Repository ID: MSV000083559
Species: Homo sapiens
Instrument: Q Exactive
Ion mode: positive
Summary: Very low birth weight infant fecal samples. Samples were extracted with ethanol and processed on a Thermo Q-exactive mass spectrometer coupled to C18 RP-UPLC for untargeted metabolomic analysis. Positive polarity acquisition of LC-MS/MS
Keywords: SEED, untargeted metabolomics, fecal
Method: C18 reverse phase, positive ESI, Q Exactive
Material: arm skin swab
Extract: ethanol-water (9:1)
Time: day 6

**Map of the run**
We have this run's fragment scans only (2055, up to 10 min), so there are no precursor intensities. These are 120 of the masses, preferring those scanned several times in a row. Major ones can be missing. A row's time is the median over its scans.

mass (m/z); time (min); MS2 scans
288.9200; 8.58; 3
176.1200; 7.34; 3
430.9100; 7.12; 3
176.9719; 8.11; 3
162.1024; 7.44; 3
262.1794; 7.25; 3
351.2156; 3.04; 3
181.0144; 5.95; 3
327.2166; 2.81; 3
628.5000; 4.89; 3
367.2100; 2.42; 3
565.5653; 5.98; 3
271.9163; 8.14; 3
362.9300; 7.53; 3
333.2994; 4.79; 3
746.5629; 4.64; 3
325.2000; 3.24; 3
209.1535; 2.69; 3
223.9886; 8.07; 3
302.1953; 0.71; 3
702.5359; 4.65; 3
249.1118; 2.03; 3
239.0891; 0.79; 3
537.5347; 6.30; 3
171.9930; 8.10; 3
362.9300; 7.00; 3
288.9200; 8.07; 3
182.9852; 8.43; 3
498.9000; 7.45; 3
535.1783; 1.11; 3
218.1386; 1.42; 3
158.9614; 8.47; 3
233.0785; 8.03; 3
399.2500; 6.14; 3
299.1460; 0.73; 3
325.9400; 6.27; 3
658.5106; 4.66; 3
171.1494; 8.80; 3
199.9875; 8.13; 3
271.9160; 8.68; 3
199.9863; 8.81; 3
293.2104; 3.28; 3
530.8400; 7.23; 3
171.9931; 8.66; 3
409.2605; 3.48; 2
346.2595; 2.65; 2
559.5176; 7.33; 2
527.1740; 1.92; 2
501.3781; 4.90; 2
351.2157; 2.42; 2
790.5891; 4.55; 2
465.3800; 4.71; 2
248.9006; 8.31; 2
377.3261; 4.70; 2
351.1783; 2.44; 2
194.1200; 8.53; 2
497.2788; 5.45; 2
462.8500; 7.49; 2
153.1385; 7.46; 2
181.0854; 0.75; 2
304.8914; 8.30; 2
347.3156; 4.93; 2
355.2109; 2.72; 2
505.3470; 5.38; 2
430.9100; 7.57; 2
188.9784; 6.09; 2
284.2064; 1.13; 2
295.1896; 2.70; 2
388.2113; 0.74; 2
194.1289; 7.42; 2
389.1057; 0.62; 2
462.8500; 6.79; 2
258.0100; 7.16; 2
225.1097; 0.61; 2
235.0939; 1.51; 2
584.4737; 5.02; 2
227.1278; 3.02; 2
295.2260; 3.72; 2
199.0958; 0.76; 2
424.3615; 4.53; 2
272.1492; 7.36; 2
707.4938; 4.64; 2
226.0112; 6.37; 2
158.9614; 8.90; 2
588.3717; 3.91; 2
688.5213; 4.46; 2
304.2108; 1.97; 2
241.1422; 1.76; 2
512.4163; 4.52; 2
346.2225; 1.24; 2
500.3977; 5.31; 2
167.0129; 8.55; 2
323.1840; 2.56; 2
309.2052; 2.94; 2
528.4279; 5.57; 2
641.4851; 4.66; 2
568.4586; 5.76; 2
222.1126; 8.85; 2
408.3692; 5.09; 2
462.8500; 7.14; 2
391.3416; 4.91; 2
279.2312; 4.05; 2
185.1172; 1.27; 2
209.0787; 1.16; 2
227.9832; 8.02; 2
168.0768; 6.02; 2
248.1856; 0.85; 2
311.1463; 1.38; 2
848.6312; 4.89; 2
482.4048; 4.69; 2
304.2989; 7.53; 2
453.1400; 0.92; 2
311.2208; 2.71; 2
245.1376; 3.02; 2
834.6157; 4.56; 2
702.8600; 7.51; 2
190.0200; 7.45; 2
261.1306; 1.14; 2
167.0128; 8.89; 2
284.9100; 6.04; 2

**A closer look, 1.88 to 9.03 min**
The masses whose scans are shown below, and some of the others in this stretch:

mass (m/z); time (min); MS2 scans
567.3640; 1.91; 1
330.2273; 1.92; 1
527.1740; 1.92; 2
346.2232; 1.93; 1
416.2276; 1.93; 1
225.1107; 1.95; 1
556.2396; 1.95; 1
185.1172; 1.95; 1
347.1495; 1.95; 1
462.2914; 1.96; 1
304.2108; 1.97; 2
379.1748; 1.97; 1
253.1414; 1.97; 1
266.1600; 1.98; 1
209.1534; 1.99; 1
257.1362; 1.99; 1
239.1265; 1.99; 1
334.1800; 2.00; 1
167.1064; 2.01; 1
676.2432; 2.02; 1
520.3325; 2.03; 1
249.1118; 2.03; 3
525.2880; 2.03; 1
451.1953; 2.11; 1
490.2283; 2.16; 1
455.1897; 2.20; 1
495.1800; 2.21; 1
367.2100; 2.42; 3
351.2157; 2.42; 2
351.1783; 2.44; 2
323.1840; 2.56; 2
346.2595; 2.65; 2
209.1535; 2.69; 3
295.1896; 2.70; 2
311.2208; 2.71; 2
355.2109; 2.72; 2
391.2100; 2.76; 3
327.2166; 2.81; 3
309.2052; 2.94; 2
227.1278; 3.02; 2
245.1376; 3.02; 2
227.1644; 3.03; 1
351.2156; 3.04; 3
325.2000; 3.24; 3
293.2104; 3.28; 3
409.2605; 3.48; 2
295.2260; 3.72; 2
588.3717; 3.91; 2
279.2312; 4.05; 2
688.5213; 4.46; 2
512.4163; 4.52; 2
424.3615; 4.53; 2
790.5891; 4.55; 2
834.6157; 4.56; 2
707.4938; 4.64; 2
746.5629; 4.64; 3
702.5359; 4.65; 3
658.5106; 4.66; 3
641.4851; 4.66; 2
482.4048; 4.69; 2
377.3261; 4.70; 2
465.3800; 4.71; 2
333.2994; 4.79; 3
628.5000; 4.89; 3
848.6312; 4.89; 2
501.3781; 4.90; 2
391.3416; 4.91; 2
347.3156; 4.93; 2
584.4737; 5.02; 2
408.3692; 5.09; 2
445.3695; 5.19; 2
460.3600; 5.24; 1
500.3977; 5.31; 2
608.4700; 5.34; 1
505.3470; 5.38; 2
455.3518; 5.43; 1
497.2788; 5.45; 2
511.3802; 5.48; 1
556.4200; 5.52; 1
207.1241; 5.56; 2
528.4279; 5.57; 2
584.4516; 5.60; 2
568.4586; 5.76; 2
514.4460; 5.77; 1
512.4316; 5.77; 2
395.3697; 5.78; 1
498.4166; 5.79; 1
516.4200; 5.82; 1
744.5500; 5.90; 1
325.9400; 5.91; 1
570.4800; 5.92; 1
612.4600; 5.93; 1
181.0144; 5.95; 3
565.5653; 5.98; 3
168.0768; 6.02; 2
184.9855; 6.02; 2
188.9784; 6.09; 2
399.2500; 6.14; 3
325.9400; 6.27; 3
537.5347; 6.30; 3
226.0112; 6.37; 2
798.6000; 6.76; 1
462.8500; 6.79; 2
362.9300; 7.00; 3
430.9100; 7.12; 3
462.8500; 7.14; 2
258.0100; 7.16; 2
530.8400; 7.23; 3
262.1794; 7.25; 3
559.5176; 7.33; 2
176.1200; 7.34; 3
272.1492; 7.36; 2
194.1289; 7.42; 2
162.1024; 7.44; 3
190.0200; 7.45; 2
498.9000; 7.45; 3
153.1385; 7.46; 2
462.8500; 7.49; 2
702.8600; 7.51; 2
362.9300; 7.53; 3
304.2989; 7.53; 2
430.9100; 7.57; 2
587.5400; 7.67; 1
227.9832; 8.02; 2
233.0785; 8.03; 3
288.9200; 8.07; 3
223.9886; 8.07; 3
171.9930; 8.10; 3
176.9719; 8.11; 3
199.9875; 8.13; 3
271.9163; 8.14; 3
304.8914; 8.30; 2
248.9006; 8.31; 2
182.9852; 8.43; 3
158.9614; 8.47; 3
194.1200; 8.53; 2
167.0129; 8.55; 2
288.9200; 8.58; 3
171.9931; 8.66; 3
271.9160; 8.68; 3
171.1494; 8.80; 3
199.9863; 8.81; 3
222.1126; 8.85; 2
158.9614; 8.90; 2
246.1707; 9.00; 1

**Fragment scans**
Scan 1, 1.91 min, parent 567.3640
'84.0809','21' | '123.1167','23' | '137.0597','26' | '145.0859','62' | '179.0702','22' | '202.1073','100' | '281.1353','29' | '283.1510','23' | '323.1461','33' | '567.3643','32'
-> Ion C30H51N2O8+, likely [M+H]+ of C30H50N2O8; structure open. A better scan would help confirm this. (p = 0.83).
Peak assignments:
84.0809 C5H10N+
123.1167 C9H15+
137.0597 C8H9O2+
145.0859 C7H13O3+
179.0702 C10H11O3+
202.1073 C9H16NO4+
281.1353 C10H21N2O7+
283.1510 C10H23N2O7+
323.1461 C12H23N2O8+
567.3643 precursor

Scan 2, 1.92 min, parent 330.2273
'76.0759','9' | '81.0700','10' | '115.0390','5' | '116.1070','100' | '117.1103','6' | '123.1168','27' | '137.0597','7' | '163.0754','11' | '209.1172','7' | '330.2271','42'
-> Ion C17H32NO5+, likely [M+H]+ of C17H31NO5; structure open. (p = 0.89).
Candidates for C17H31NO5 [M+H]+, with the chance of each:
COCCN1C(C)(C)CC(OC(=O)CCCC(=O)O)CC1(C)C (in silico) 0.09
COCCN1C(C)(C)CC(OC(=O)CCC(=O)OC)CC1(C)C (in silico) 0.06
none of these 0.85
Peak assignments:
76.0759 C3H10NO+
81.0700 C6H9+
115.0390 C5H7O3+
116.1070 C6H14NO+
123.1168 C9H15+
137.0597 C8H9O2+
163.0754 C10H11O2+
330.2271 precursor

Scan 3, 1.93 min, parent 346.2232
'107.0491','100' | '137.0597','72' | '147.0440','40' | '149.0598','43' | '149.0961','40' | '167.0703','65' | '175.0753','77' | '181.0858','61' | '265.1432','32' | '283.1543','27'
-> Reads as calcium adduct ion (CaC12H35N4O3Na+). (p = 0.51)

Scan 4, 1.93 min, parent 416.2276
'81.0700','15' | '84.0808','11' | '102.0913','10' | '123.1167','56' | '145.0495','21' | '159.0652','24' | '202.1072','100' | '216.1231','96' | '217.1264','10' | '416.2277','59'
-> Ion C20H34NO8+, likely [M+H]+ of C20H33NO8; structure open. (p = 0.96).
Peak assignments:
81.0700 C6H9+
84.0808 C5H10N+
102.0913 C5H12NO+
123.1167 C9H15+
145.0495 C6H9O4+
159.0652 C7H11O4+
202.1072 C9H16NO4+
216.1231 C10H18NO4+
416.2277 precursor

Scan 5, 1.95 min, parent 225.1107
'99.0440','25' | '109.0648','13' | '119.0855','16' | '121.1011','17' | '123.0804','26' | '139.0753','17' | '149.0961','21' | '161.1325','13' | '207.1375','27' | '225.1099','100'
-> Low-mass fragments fit 119.0855 C9H11+.

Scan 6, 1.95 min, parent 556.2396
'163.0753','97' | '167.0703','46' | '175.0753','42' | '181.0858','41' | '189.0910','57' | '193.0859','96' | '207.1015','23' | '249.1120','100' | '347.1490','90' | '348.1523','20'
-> Ion C26H38NO12+, likely [M+NH4]+ of C26H34O12; structure open. (p = 0.98).
Peak assignments:
163.0753 C10H11O2+
167.0703 C9H11O3+
175.0753 C11H11O2+
181.0858 C10H13O3+
189.0910 C12H13O2+
193.0859 C11H13O3+
207.1015 C12H15O3+
249.1120 C14H17O4+
347.1490 C19H23O6+

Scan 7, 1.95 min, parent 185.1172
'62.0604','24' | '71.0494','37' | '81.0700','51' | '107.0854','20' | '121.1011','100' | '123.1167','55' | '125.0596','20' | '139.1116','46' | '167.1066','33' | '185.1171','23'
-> Ion C10H17O3+, likely [M+H]+ of C10H16O3; structure open. (p = 0.96).
Peak assignments:
71.0494 C4H7O+ loss of C6H10O2
81.0700 C6H9+ loss of C4H8O3
107.0854 C8H11+ loss of C2H6O3
123.1167 C9H15+ loss of CH2O3
125.0596 C7H9O2+ loss of C3H8O
139.1116 C9H15O+ loss of CH2O2
167.1066 C10H15O2+ loss of H2O
185.1171 precursor

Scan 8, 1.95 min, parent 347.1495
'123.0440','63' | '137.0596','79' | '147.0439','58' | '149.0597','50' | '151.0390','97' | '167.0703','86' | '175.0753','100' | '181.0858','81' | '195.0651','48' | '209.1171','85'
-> Ion C19H23O6+, likely [M+H]+ of C19H22O6; structure open. (p = 0.90).
Peak assignments:
123.0440 C7H7O2+
137.0596 C8H9O2+
147.0439 C9H7O2+
149.0597 C9H9O2+ loss of C10H14O4
151.0390 C8H7O3+ loss of C11H16O3
167.0703 C9H11O3+ loss of C10H12O3
175.0753 C11H11O2+ loss of C8H12O4
181.0858 C10H13O3+ loss of C9H10O3
195.0651 C10H11O4+ loss of C9H12O2
209.1171 C12H17O3+ loss of C7H6O3

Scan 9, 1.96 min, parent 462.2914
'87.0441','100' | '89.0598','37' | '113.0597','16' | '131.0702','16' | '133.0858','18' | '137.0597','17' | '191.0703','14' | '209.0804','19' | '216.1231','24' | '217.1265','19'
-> Ion formula probably C19H44NO11+. (p = 0.75).
Peak assignments:
87.0441 C4H7O2+
89.0598 C4H9O2+
113.0597 C6H9O2+
131.0702 C6H11O3+
133.0858 C6H13O3+
137.0597 C8H9O2+
191.0703 C11H11O3+
209.0804 C11H13O4+
216.1231 C10H18NO4+

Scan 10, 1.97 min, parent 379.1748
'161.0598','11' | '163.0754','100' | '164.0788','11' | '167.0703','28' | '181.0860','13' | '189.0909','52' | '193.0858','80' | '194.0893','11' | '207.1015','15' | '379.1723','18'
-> Ion formula probably C20H27O7+. Another ion of the same compound would help confirm this. (p = 0.78).
Peak assignments:
161.0598 C10H9O2+
163.0754 C10H11O2+
167.0703 C9H11O3+
181.0860 C10H13O3+ loss of C10H14O4
189.0909 C12H13O2+ loss of C8H14O5
193.0858 C11H13O3+ loss of C9H14O4
207.1015 C12H15O3+ loss of C8H12O4
379.1723 precursor

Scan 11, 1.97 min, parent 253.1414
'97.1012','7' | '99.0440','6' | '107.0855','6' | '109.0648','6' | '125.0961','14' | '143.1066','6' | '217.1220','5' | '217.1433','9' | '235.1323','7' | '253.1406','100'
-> Low-mass fragments fit 107.0855 C8H11+, 97.1012 C7H13+. Formula candidates: C12H22NaO4+, score 0.11. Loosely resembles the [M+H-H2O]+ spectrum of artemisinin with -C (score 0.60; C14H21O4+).

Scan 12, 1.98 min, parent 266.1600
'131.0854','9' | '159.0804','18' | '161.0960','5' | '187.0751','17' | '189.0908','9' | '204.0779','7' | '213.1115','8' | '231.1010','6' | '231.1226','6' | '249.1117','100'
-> Composition C11H24NO6+; not identified further. Much of the strong signal is not assigned to this ion.

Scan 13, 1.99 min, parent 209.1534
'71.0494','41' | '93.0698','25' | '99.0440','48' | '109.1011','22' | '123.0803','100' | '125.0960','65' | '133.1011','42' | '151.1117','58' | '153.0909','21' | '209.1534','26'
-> Composition C13H21O2+; not identified further. (p = 1.00).
Peak assignments:
71.0494 C4H7O+ loss of C9H14O
93.0698 C7H9+ loss of C6H12O2
99.0440 C5H7O2+ loss of C8H14
109.1011 C8H13+ loss of C5H8O2
133.1011 C10H13+ loss of C3H8O2
151.1117 C10H15O+ loss of C3H6O
153.0909 C9H13O2+ loss of C4H8
209.1534 precursor

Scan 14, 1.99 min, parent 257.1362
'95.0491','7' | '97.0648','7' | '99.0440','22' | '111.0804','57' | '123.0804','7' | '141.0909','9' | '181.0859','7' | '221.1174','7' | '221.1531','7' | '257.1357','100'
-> Formula candidates: C11H22NaO5+, score 0.22.

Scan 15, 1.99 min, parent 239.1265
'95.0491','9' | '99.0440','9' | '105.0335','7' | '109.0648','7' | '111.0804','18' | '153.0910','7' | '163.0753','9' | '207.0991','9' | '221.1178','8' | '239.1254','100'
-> Unassigned.

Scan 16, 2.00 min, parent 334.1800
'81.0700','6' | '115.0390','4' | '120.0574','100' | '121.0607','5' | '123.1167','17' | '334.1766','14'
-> Ion formula probably C16H29ClNO4+. A better scan would help confirm this. (p = 0.62).
Peak assignments:
81.0700 C6H9+
115.0390 C5H7O3+
120.0574 C5H11ClN+
123.1167 C9H15+
334.1766 precursor

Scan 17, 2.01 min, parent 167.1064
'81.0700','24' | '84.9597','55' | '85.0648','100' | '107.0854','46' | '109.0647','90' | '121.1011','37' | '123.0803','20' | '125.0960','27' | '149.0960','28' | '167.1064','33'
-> Appears at about the same time as scan 7, and together they fit one molecule, C10H16O3, as [M+H]+ there and [M+H-H2O]+ here. The ion is then C10H15O2+.
Peak assignments:
81.0700 C6H9+ loss of C4H6O2
85.0648 C5H9O+ loss of C5H6O
107.0854 C8H11+ loss of C2H4O2
109.0647 C7H9O+ loss of C3H6O
149.0960 C10H13O+ loss of H2O
167.1064 precursor

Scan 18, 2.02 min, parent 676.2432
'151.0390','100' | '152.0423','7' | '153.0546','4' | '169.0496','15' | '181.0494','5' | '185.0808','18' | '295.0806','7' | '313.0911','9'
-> Ion C29H42NO17+, likely [M+NH4]+ of C29H38O17; structure open. (p = 0.89). Class: Tannins.
Peak assignments:
151.0390 C8H7O3+
153.0546 C8H9O3+
169.0496 C8H9O4+
181.0494 C9H9O4+
185.0808 C9H13O4+
295.0806 C14H15O7+
313.0911 C14H17O8+

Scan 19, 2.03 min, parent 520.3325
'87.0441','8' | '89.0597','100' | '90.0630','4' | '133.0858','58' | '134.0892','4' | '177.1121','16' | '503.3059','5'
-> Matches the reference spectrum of undecaethylene glycol. Formula C22H46O12, ion [M+NH4]+, structure OCCOCCOCCOCCOCCOCCOCCOCCOCCOCCOCCO. Regioisomers cannot be ruled out by MS2. Class: Organic oxygen compounds / Organooxygen compounds.
Peak assignments:
87.0441 C4H7O2+
89.0597 C4H9O2+
133.0858 C6H13O3+
177.1121 C8H17O4+
503.3059 C22H47O12+ loss of NH3

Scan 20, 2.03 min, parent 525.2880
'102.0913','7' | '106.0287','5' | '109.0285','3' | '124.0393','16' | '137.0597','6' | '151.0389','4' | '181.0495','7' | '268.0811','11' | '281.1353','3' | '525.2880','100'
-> Elutes with scan 19, and the two masses fit one molecule, C22H46O12, as [M+NH4]+ there and [M+Na]+ here. Without that clue: Ion formula probably C24H45O12+. A better scan would help confirm this.

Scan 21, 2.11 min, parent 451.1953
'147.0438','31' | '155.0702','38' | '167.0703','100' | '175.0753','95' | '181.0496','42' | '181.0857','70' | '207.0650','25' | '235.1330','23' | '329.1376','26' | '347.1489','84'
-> Ion C23H31O9+, likely [M+H]+ of C23H30O9; structure open. (p = 0.91).
Peak assignments:
147.0438 C9H7O2+
155.0702 C8H11O3+
167.0703 C9H11O3+
175.0753 C11H11O2+
181.0496 C9H9O4+
181.0857 C10H13O3+
207.0650 C11H11O4+
235.1330 C14H19O3+
329.1376 C19H21O5+ loss of C4H10O4
347.1489 C19H23O6+ loss of C4H8O3

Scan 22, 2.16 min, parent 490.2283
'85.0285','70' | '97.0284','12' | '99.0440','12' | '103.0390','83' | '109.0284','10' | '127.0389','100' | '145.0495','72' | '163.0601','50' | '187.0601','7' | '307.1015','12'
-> Tentatively CC(CCc1ccc(O)cc1)OC1OC(COC(=O)CC(C)(O)CC(=O)O)C(O)C(O)C1O or a related isomer (C22H32O11, [M+NH4]+). (p = 0.51).
Candidates for C22H32O11 [M+NH4]+, with the chance of each:
CC(CCc1ccc(O)cc1)OC1OC(COC(=O)CC(C)(O)CC(=O)O)C(O)C(O)C1O 0.24
none of these 0.76
Peak assignments:
85.0285 C4H5O2+
97.0284 C5H5O2+
99.0440 C5H7O2+
103.0390 C4H7O3+
109.0284 C6H5O2+
127.0389 C6H7O3+
145.0495 C6H9O4+
163.0601 C6H11O5+
187.0601 C8H11O5+
307.1015 C12H19O9+ loss of C10H17NO2

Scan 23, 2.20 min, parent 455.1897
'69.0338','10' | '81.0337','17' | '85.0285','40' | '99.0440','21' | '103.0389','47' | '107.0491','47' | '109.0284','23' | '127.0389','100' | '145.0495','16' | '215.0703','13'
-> Comes out with scan 22, and the two masses fit one molecule, C22H32O11, as [M+NH4]+ there and [M+H-H2O]+ here. The ion is then C22H31O10+.
Peak assignments:
69.0338 C4H5O+
81.0337 C5H5O+
85.0285 C4H5O2+
99.0440 C5H7O2+
103.0389 C4H7O3+
107.0491 C7H7O+
109.0284 C6H5O2+
127.0389 C6H7O3+
145.0495 C6H9O4+
215.0703 C13H11O3+

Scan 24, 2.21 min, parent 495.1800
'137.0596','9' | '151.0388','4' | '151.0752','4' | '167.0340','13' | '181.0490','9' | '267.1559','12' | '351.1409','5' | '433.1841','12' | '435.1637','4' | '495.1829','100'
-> Comes out with scan 22, and the two masses fit one molecule, C22H32O11, as [M+NH4]+ there and [M+Na]+ here. From this scan alone: Not annotated.

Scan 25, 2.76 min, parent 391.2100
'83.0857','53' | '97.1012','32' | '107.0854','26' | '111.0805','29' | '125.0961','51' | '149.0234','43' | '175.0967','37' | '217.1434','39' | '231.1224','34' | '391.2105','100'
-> Composition C22H31O6+; not identified further. (p = 0.93).
Peak assignments:
83.0857 C6H11+
97.1012 C7H13+
107.0854 C8H11+
111.0805 C7H11O+
149.0234 C8H5O3+
175.0967 C8H15O4+
217.1434 C11H21O4+ loss of C11H10O2
231.1224 C11H19O5+ loss of C11H12O
391.2105 precursor

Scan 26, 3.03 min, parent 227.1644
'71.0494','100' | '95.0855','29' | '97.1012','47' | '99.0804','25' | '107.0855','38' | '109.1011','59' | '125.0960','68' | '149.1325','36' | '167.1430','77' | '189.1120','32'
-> Level 3: related to the [M+H]+ ion of Jasmonic acid, CCC=CCC1C(=O)CCC1CC(=O)O, with +CH4 (+16.0313 Da). Ion C13H23O3+, neutral C13H22O3. The scaffold is a hypothesis.
Peak assignments:
71.0494 C4H7O+ loss of C9H16O2
95.0855 C7H11+ loss of C6H12O3
97.1012 C7H13+ loss of C6H10O3
99.0804 C6H11O+ loss of C7H12O2
107.0855 C8H11+ loss of C5H12O3
109.1011 C8H13+ loss of C5H10O3
149.1325 C11H17+ loss of C2H6O3
167.1430 C11H19O+ loss of C2H4O2

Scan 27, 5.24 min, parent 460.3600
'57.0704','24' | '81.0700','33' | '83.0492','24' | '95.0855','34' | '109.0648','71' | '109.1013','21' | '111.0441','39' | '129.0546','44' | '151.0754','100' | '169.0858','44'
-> Ion formula probably C23H51NNaO6+. Another ion of the same compound would help confirm this. (p = 0.87).
Peak assignments:
57.0704 C4H9+
81.0700 C6H9+
83.0492 C5H7O+
95.0855 C7H11+
109.0648 C7H9O+
109.1013 C8H13+
111.0441 C6H7O2+
129.0546 C6H9O3+
151.0754 C9H11O2+
169.0858 C9H13O3+

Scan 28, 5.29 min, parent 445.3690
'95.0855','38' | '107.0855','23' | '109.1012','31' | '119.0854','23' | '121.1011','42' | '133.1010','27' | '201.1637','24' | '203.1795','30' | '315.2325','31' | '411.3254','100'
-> Ion formula probably C29H49O3+. (p = 0.56).
Peak assignments:
95.0855 C7H11+
107.0855 C8H11+
109.1012 C8H13+
119.0854 C9H11+
133.1010 C10H13+
201.1637 C15H21+
203.1795 C15H23+
315.2325 C21H31O2+ loss of C8H18O
411.3254 C28H43O2+

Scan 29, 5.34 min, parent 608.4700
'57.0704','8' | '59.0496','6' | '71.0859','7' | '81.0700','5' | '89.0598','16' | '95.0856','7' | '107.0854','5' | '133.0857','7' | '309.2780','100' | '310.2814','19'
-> Ion C32H66NO9+, likely [M+NH4]+ of C32H62O9; structure open. (p = 0.95). Class: Fatty Acyls.
Candidates for C32H62O9 [M+NH4]+, with the chance of each:
CCCCCCCCC=CCCCCCCCC(=O)OCCOCCOCCOCCOCCOCCOCCO (in silico) 0.17
none of these 0.83
Peak assignments:
57.0704 C4H9+
59.0496 C3H7O+
71.0859 C5H11+
81.0700 C6H9+
95.0856 C7H11+
107.0854 C8H11+
309.2780 C20H37O2+

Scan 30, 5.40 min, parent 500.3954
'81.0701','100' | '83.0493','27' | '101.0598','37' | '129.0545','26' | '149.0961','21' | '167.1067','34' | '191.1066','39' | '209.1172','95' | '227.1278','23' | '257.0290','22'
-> Ion C28H54NO6+, likely [M+NH4]+ of C28H50O6; structure open. (p = 0.91).
Peak assignments:
81.0701 C6H9+
83.0493 C5H7O+
101.0598 C5H9O2+
129.0545 C6H9O3+
149.0961 C10H13O+
167.1067 C10H15O2+
191.1066 C12H15O2+
209.1172 C12H17O3+
227.1278 C12H19O4+

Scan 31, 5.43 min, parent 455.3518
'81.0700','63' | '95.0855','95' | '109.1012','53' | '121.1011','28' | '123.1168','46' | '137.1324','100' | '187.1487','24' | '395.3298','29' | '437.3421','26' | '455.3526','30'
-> Ion C30H47O3+, likely [M+H]+ of C30H46O3; structure open. (p = 0.78).
Peak assignments:
81.0700 C6H9+
95.0855 C7H11+
109.1012 C8H13+
123.1168 C9H15+
137.1324 C10H17+
187.1487 C14H19+
395.3298 C28H43O+ loss of C2H4O2
437.3421 C30H45O2+ loss of H2O
455.3526 precursor

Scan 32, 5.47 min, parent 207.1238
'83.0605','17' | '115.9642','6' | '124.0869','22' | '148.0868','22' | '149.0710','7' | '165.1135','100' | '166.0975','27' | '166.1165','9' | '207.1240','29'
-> Composition C10H15N4O+; not identified further. (p = 0.95).
Peak assignments:
83.0605 C4H7N2+ loss of C6H8N2O
124.0869 C6H10N3+ loss of C4H5NO
148.0868 C8H10N3+ loss of C2H5NO
149.0710 C8H9N2O+ loss of C2H6N2
165.1135 C8H13N4+ loss of C2H2O
166.0975 C8H12N3O+ loss of C2H3N
207.1240 precursor

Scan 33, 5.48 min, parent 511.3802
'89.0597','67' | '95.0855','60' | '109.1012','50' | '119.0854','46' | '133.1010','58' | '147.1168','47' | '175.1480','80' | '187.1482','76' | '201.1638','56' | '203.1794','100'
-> Composition C33H51O4+; not identified further. (p = 1.00). Class: Prenol lipids.
Peak assignments:
95.0855 C7H11+
109.1012 C8H13+
119.0854 C9H11+
133.1010 C10H13+
147.1168 C11H15+
175.1480 C13H19+
187.1482 C14H19+
201.1638 C15H21+
203.1794 C15H23+

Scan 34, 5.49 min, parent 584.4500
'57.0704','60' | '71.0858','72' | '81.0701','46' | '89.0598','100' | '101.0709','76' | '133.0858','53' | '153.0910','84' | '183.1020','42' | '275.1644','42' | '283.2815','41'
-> Composition C33H62NO7+; not identified further. (p = 0.94).
Peak assignments:
57.0704 C4H9+
71.0858 C5H11+
81.0701 C6H9+
153.0910 C9H13O2+
183.1020 C10H15O3+
275.1644 C17H23O3+

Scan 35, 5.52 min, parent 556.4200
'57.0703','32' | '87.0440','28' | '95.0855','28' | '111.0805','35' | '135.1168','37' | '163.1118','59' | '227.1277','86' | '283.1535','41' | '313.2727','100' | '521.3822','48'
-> Ion C31H58NO7+, likely [M+NH4]+ of C31H54O7; structure open. (p = 0.98). Class: Glycerolipids.
Peak assignments:
57.0703 C4H9+
87.0440 C4H7O2+
95.0855 C7H11+
111.0805 C7H11O+
135.1168 C10H15+
163.1118 C11H15O+
227.1277 C12H19O4+
283.1535 C15H23O5+
313.2727 C19H37O3+
521.3822 C31H53O6+ loss of H2O + NH3

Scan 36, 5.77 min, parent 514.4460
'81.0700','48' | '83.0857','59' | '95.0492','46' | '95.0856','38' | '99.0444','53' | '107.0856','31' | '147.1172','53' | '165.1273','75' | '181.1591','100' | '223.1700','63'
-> Formula candidates: C30H60NO5+, score 0.83. Under C30H60NO5+: peaks explained: 223.1700 C14H23O2+, 181.1591 C12H21O+, 165.1273 C11H17O+, 147.1172 C11H15+, 107.0856 C8H11+, 99.0444 C5H7O2+, 95.0856 C7H11+, 95.0492 C6H7O+, 83.0857 C6H11+, 81.0700 C6H9+.

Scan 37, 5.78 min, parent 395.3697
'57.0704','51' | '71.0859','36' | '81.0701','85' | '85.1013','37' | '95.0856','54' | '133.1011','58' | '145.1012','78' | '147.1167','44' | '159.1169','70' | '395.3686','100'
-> Ion C29H47+, likely [M+H-2H2O]+ of C29H50O2; structure open. (p = 0.86).
Peak assignments:
57.0704 C4H9+
71.0859 C5H11+
81.0701 C6H9+
85.1013 C6H13+
95.0856 C7H11+
133.1011 C10H13+
145.1012 C11H13+
147.1167 C11H15+
159.1169 C12H15+
395.3686 precursor

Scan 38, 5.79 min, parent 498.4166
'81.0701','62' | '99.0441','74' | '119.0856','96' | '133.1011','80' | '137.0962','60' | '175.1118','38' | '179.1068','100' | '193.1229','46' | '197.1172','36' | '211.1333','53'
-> Ion formula probably C29H56NO5+. Another ion of the same compound would help confirm this. (p = 0.60).
Peak assignments:
81.0701 C6H9+
99.0441 C5H7O2+
119.0856 C9H11+
133.1011 C10H13+
137.0962 C9H13O+
175.1118 C12H15O+
179.1068 C11H15O2+
193.1229 C12H17O2+
197.1172 C11H17O3+
211.1333 C12H19O3+

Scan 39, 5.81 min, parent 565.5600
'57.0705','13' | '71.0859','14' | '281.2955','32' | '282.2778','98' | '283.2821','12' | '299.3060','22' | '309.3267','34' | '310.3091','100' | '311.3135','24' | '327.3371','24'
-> Low-mass fragments fit 71.0859 C5H11+, 57.0705 C4H9+.

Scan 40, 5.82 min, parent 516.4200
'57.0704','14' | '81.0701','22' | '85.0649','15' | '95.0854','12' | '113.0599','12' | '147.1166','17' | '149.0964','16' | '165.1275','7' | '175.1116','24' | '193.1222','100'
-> Low-mass fragments fit 149.0964 C10H13O+, 147.1166 C11H15+, 95.0854 C7H11+, 81.0701 C6H9+, 57.0704 C4H9+.

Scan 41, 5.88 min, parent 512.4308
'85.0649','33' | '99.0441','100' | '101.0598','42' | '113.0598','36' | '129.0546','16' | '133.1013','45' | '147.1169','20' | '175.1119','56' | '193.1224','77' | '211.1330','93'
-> Ion C30H58NO5+, likely [M+NH4]+ of C30H54O5; structure open. (p = 0.77).
Peak assignments:
85.0649 C5H9O+
99.0441 C5H7O2+
101.0598 C5H9O2+
113.0598 C6H9O2+
129.0546 C6H9O3+
133.1013 C10H13+
147.1169 C11H15+
175.1119 C12H15O+
193.1224 C12H17O2+
211.1330 C12H19O3+

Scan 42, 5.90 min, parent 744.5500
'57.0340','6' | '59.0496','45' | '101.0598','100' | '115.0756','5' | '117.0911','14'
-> Low-mass fragments fit 59.0496 C3H7O+, 57.0340 C3H5O+. Formula candidates: C41H79NO8P+, score 0.19.

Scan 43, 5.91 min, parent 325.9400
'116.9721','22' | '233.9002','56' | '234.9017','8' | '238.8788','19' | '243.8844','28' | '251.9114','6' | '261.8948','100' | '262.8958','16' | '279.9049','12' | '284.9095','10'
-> Likely inorganic or metal-containing ion. (p = 0.80)

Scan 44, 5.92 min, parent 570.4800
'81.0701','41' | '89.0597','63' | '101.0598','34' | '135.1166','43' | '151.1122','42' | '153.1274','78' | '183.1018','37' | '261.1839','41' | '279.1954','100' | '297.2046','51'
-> Low-mass fragments fit 151.1122 C10H15O+, 135.1166 C10H15+, 89.0597 C4H9O2+, 81.0701 C6H9+.

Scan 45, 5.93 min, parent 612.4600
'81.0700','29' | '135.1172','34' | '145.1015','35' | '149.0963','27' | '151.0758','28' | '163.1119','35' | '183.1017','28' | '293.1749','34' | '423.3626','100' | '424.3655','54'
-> Low-mass fragments fit 145.1015 C11H13+, 135.1172 C10H15+, 81.0700 C6H9+.

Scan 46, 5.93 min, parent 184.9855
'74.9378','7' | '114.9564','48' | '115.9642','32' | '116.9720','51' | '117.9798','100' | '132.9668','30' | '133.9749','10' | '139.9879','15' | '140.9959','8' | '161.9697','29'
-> Likely inorganic or metal-containing ion. (p = 0.80)

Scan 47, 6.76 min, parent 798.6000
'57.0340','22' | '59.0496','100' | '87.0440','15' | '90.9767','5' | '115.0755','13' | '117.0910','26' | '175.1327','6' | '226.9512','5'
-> Low-mass fragments fit 87.0440 C4H7O2+, 59.0496 C3H7O+, 57.0340 C3H5O+.

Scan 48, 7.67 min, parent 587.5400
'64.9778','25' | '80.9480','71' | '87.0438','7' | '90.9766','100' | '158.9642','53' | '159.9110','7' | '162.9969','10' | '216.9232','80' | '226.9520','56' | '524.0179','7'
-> Likely inorganic or metal-containing ion. (p = 0.80)

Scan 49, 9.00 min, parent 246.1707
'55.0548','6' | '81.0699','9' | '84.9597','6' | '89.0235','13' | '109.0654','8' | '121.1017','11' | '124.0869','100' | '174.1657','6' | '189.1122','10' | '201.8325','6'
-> Ion formula probably C12H24NO4+.

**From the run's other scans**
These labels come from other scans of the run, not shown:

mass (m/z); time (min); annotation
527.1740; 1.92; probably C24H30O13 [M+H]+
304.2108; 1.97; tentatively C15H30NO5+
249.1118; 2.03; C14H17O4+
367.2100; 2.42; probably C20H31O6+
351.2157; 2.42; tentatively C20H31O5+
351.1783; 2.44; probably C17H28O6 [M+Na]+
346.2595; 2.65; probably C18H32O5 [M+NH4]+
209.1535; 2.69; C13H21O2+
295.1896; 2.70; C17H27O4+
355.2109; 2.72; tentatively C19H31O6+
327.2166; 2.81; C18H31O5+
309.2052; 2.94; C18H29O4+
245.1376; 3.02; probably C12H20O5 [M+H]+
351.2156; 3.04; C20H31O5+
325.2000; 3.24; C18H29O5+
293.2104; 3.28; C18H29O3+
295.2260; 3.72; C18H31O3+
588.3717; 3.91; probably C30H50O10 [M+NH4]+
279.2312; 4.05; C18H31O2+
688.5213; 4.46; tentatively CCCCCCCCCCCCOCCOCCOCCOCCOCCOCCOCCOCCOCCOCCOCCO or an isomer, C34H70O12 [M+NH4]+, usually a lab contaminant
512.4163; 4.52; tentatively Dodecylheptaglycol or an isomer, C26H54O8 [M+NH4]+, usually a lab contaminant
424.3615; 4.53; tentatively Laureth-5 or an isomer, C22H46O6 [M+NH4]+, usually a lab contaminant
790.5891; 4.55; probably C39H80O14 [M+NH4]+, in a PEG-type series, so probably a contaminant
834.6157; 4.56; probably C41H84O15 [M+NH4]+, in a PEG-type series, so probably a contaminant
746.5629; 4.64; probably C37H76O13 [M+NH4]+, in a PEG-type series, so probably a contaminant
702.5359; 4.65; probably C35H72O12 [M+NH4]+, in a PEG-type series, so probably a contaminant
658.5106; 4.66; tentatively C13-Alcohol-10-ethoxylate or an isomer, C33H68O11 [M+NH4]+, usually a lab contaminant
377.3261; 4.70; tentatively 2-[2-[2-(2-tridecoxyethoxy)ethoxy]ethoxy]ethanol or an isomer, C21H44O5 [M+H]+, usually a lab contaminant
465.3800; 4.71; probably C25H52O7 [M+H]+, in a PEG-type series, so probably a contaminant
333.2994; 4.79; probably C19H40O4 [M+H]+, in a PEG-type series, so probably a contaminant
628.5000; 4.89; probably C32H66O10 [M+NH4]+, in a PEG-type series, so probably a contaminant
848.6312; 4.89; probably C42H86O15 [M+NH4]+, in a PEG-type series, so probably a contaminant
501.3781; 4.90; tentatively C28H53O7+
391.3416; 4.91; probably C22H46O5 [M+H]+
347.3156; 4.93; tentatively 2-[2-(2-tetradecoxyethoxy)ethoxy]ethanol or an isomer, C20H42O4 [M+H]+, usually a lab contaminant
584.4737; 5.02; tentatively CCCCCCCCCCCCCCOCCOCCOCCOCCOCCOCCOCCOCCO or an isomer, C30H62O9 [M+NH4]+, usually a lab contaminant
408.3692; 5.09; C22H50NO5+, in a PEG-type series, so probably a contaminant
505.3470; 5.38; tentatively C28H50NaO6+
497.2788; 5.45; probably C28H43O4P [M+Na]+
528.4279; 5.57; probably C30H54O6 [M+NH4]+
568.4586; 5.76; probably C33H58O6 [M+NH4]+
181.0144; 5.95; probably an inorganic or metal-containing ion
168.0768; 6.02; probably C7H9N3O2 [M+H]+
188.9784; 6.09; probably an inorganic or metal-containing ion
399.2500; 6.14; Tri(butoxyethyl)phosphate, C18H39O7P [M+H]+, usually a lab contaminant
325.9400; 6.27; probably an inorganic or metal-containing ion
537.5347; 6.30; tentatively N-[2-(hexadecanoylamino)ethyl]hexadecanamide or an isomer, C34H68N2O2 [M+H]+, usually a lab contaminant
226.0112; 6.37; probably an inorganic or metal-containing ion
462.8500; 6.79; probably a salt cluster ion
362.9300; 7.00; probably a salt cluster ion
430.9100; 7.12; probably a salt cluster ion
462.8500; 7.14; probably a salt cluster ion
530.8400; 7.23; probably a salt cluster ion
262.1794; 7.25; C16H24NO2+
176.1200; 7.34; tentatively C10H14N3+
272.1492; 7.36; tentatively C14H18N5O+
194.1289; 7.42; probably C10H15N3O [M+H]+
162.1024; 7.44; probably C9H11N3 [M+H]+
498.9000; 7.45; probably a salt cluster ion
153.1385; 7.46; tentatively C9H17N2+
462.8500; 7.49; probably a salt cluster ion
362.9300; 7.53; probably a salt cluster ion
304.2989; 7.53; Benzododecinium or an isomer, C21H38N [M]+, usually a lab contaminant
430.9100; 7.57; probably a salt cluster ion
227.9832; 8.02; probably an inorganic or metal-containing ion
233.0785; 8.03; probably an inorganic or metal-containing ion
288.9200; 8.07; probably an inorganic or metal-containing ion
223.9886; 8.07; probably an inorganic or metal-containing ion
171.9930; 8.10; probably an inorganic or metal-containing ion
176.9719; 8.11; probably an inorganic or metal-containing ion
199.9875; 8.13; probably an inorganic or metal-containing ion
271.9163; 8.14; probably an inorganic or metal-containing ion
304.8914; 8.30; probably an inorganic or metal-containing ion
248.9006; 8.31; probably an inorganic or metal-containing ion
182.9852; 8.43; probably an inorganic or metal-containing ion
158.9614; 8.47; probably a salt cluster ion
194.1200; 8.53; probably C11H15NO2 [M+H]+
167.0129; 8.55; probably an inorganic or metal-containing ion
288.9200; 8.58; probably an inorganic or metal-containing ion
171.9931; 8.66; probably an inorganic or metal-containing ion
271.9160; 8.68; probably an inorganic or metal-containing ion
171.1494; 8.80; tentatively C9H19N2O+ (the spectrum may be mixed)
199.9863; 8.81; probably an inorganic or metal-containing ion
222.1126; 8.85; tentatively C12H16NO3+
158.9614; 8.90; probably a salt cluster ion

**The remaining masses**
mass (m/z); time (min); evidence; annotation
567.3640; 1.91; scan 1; probably C30H50N2O8 [M+H]+
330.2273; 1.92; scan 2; probably C17H31NO5 [M+H]+
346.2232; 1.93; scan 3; probably a calcium adduct ion
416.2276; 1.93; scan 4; probably C20H33NO8 [M+H]+
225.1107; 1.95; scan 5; no label
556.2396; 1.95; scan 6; probably C26H34O12 [M+NH4]+
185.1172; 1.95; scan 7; probably C10H16O3 [M+H]+
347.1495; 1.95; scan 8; probably C19H22O6 [M+H]+
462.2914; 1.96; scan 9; tentatively C19H44NO11+
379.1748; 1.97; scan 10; tentatively C20H27O7+
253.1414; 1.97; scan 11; no label
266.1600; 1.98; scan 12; probably C11H24NO6+ (the spectrum may be mixed)
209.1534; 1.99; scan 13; C13H21O2+
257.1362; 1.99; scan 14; no label
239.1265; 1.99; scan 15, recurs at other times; no label (perhaps background, or a peak's tail)
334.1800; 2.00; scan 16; tentatively C16H29ClNO4+
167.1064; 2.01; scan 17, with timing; probably [M+H-H2O]+ of the molecule that gives 185.1172 (C10H16O3)
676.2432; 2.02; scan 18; probably C29H38O17 [M+NH4]+
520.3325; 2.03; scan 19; putatively undecaethylene glycol, C22H46O12 [M+NH4]+, usually a lab contaminant
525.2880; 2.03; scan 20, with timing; tentatively C24H45O12+, though it may just be [M+Na]+ of the molecule that gives 520.3325 (putatively undecaethylene glycol), usually a lab contaminant
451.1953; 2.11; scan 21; probably C23H30O9 [M+H]+
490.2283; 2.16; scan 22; tentatively CC(CCc1ccc(O)cc1)OC1OC(COC(=O)CC(C)(O)CC(=O)O)C(O)C(O)C1O or an isomer, C22H32O11 [M+NH4]+
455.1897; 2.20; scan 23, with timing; probably [M+H-H2O]+ of the molecule that gives 490.2283 (C22H32O11)
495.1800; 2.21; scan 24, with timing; probably [M+Na]+ of the molecule that gives 490.2283 (C22H32O11)
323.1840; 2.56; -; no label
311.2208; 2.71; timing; probably [M+H-H2O]+ of the molecule that gives 346.2595 (C18H32O5)
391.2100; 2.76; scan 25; C22H31O6+
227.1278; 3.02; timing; probably [M+H-H2O]+ of the molecule that gives 245.1376 (C12H20O5)
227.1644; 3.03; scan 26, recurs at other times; probably C13H22O3 [M+H]+ (perhaps background, or a peak's tail)
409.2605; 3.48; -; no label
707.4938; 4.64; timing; probably [M+Na]+ of the molecule that gives 702.5359 (C35H72O12), in a PEG-type series, so probably a contaminant
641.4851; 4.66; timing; probably [M+H]+ of the molecule that gives 658.5106 (tentatively C13-Alcohol-10-ethoxylate or an isomer), usually a lab contaminant
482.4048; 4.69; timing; probably [M+NH4]+ of the molecule that gives 465.3800 (C25H52O7), in a PEG-type series, so probably a contaminant
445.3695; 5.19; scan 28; tentatively C29H49O3+
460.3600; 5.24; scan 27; tentatively C23H51NNaO6+
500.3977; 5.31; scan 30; probably C28H50O6 [M+NH4]+, in a PEG-type series, so probably a contaminant
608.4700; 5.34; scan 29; probably C32H62O9 [M+NH4]+
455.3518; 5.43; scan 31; probably C30H46O3 [M+H]+
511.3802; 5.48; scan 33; C33H51O4+
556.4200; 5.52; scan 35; probably C31H54O7 [M+NH4]+
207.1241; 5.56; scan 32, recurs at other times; C10H15N4O+ (perhaps background, or a peak's tail)
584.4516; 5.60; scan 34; C33H62NO7+
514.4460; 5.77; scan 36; no label
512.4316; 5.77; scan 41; probably C30H54O5 [M+NH4]+
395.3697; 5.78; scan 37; probably C29H50O2 [M+H-2H2O]+
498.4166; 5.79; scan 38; tentatively C29H56NO5+
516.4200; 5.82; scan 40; no label
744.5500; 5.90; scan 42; no label
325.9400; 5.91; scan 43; probably an inorganic or metal-containing ion
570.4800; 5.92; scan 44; no label
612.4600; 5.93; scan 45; no label
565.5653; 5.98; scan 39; no label
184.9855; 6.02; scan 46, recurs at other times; probably an inorganic or metal-containing ion (perhaps background, or a peak's tail)
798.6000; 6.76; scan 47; no label
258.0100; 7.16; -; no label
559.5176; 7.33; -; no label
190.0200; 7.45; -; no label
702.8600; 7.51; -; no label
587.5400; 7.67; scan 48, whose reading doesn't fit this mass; no label
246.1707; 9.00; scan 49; tentatively C12H24NO4+

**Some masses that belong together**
- At 1.95 min, 2 masses probably come from one molecule, C10H16O3: 185.1172 [M+H]+ and 167.1064 [M+H-H2O]+.
- At 2.16 min, 3 masses probably come from one molecule, tentatively CC(CCc1ccc(O)cc1)OC1OC(COC(=O)CC(C)(O)CC(=O)O)C(O)C(O)C1O or an isomer (C22H32O11): 490.2283 [M+NH4]+, 495.1800 [M+Na]+ and 455.1897 [M+H-H2O]+.
- At 2.65 min, 2 masses probably come from one molecule, C18H32O5: 346.2595 [M+NH4]+ and 311.2208 [M+H-H2O]+.
- At 3.02 min, 2 masses probably come from one molecule, C12H20O5: 245.1376 [M+H]+ and 227.1278 [M+H-H2O]+.
- At 4.65 min, 2 masses probably come from one molecule, C35H72O12, in a PEG-type series, so probably a contaminant: 702.5359 [M+NH4]+ and 707.4938 [M+Na]+.
- At 4.66 min, 2 masses probably come from one molecule, tentatively C13-Alcohol-10-ethoxylate or an isomer (C33H68O11), usually a lab contaminant: 658.5106 [M+NH4]+ and 641.4851 [M+H]+.
- At 4.71 min, 2 masses probably come from one molecule, C25H52O7, in a PEG-type series, so probably a contaminant: 465.3800 [M+H]+ and 482.4048 [M+NH4]+.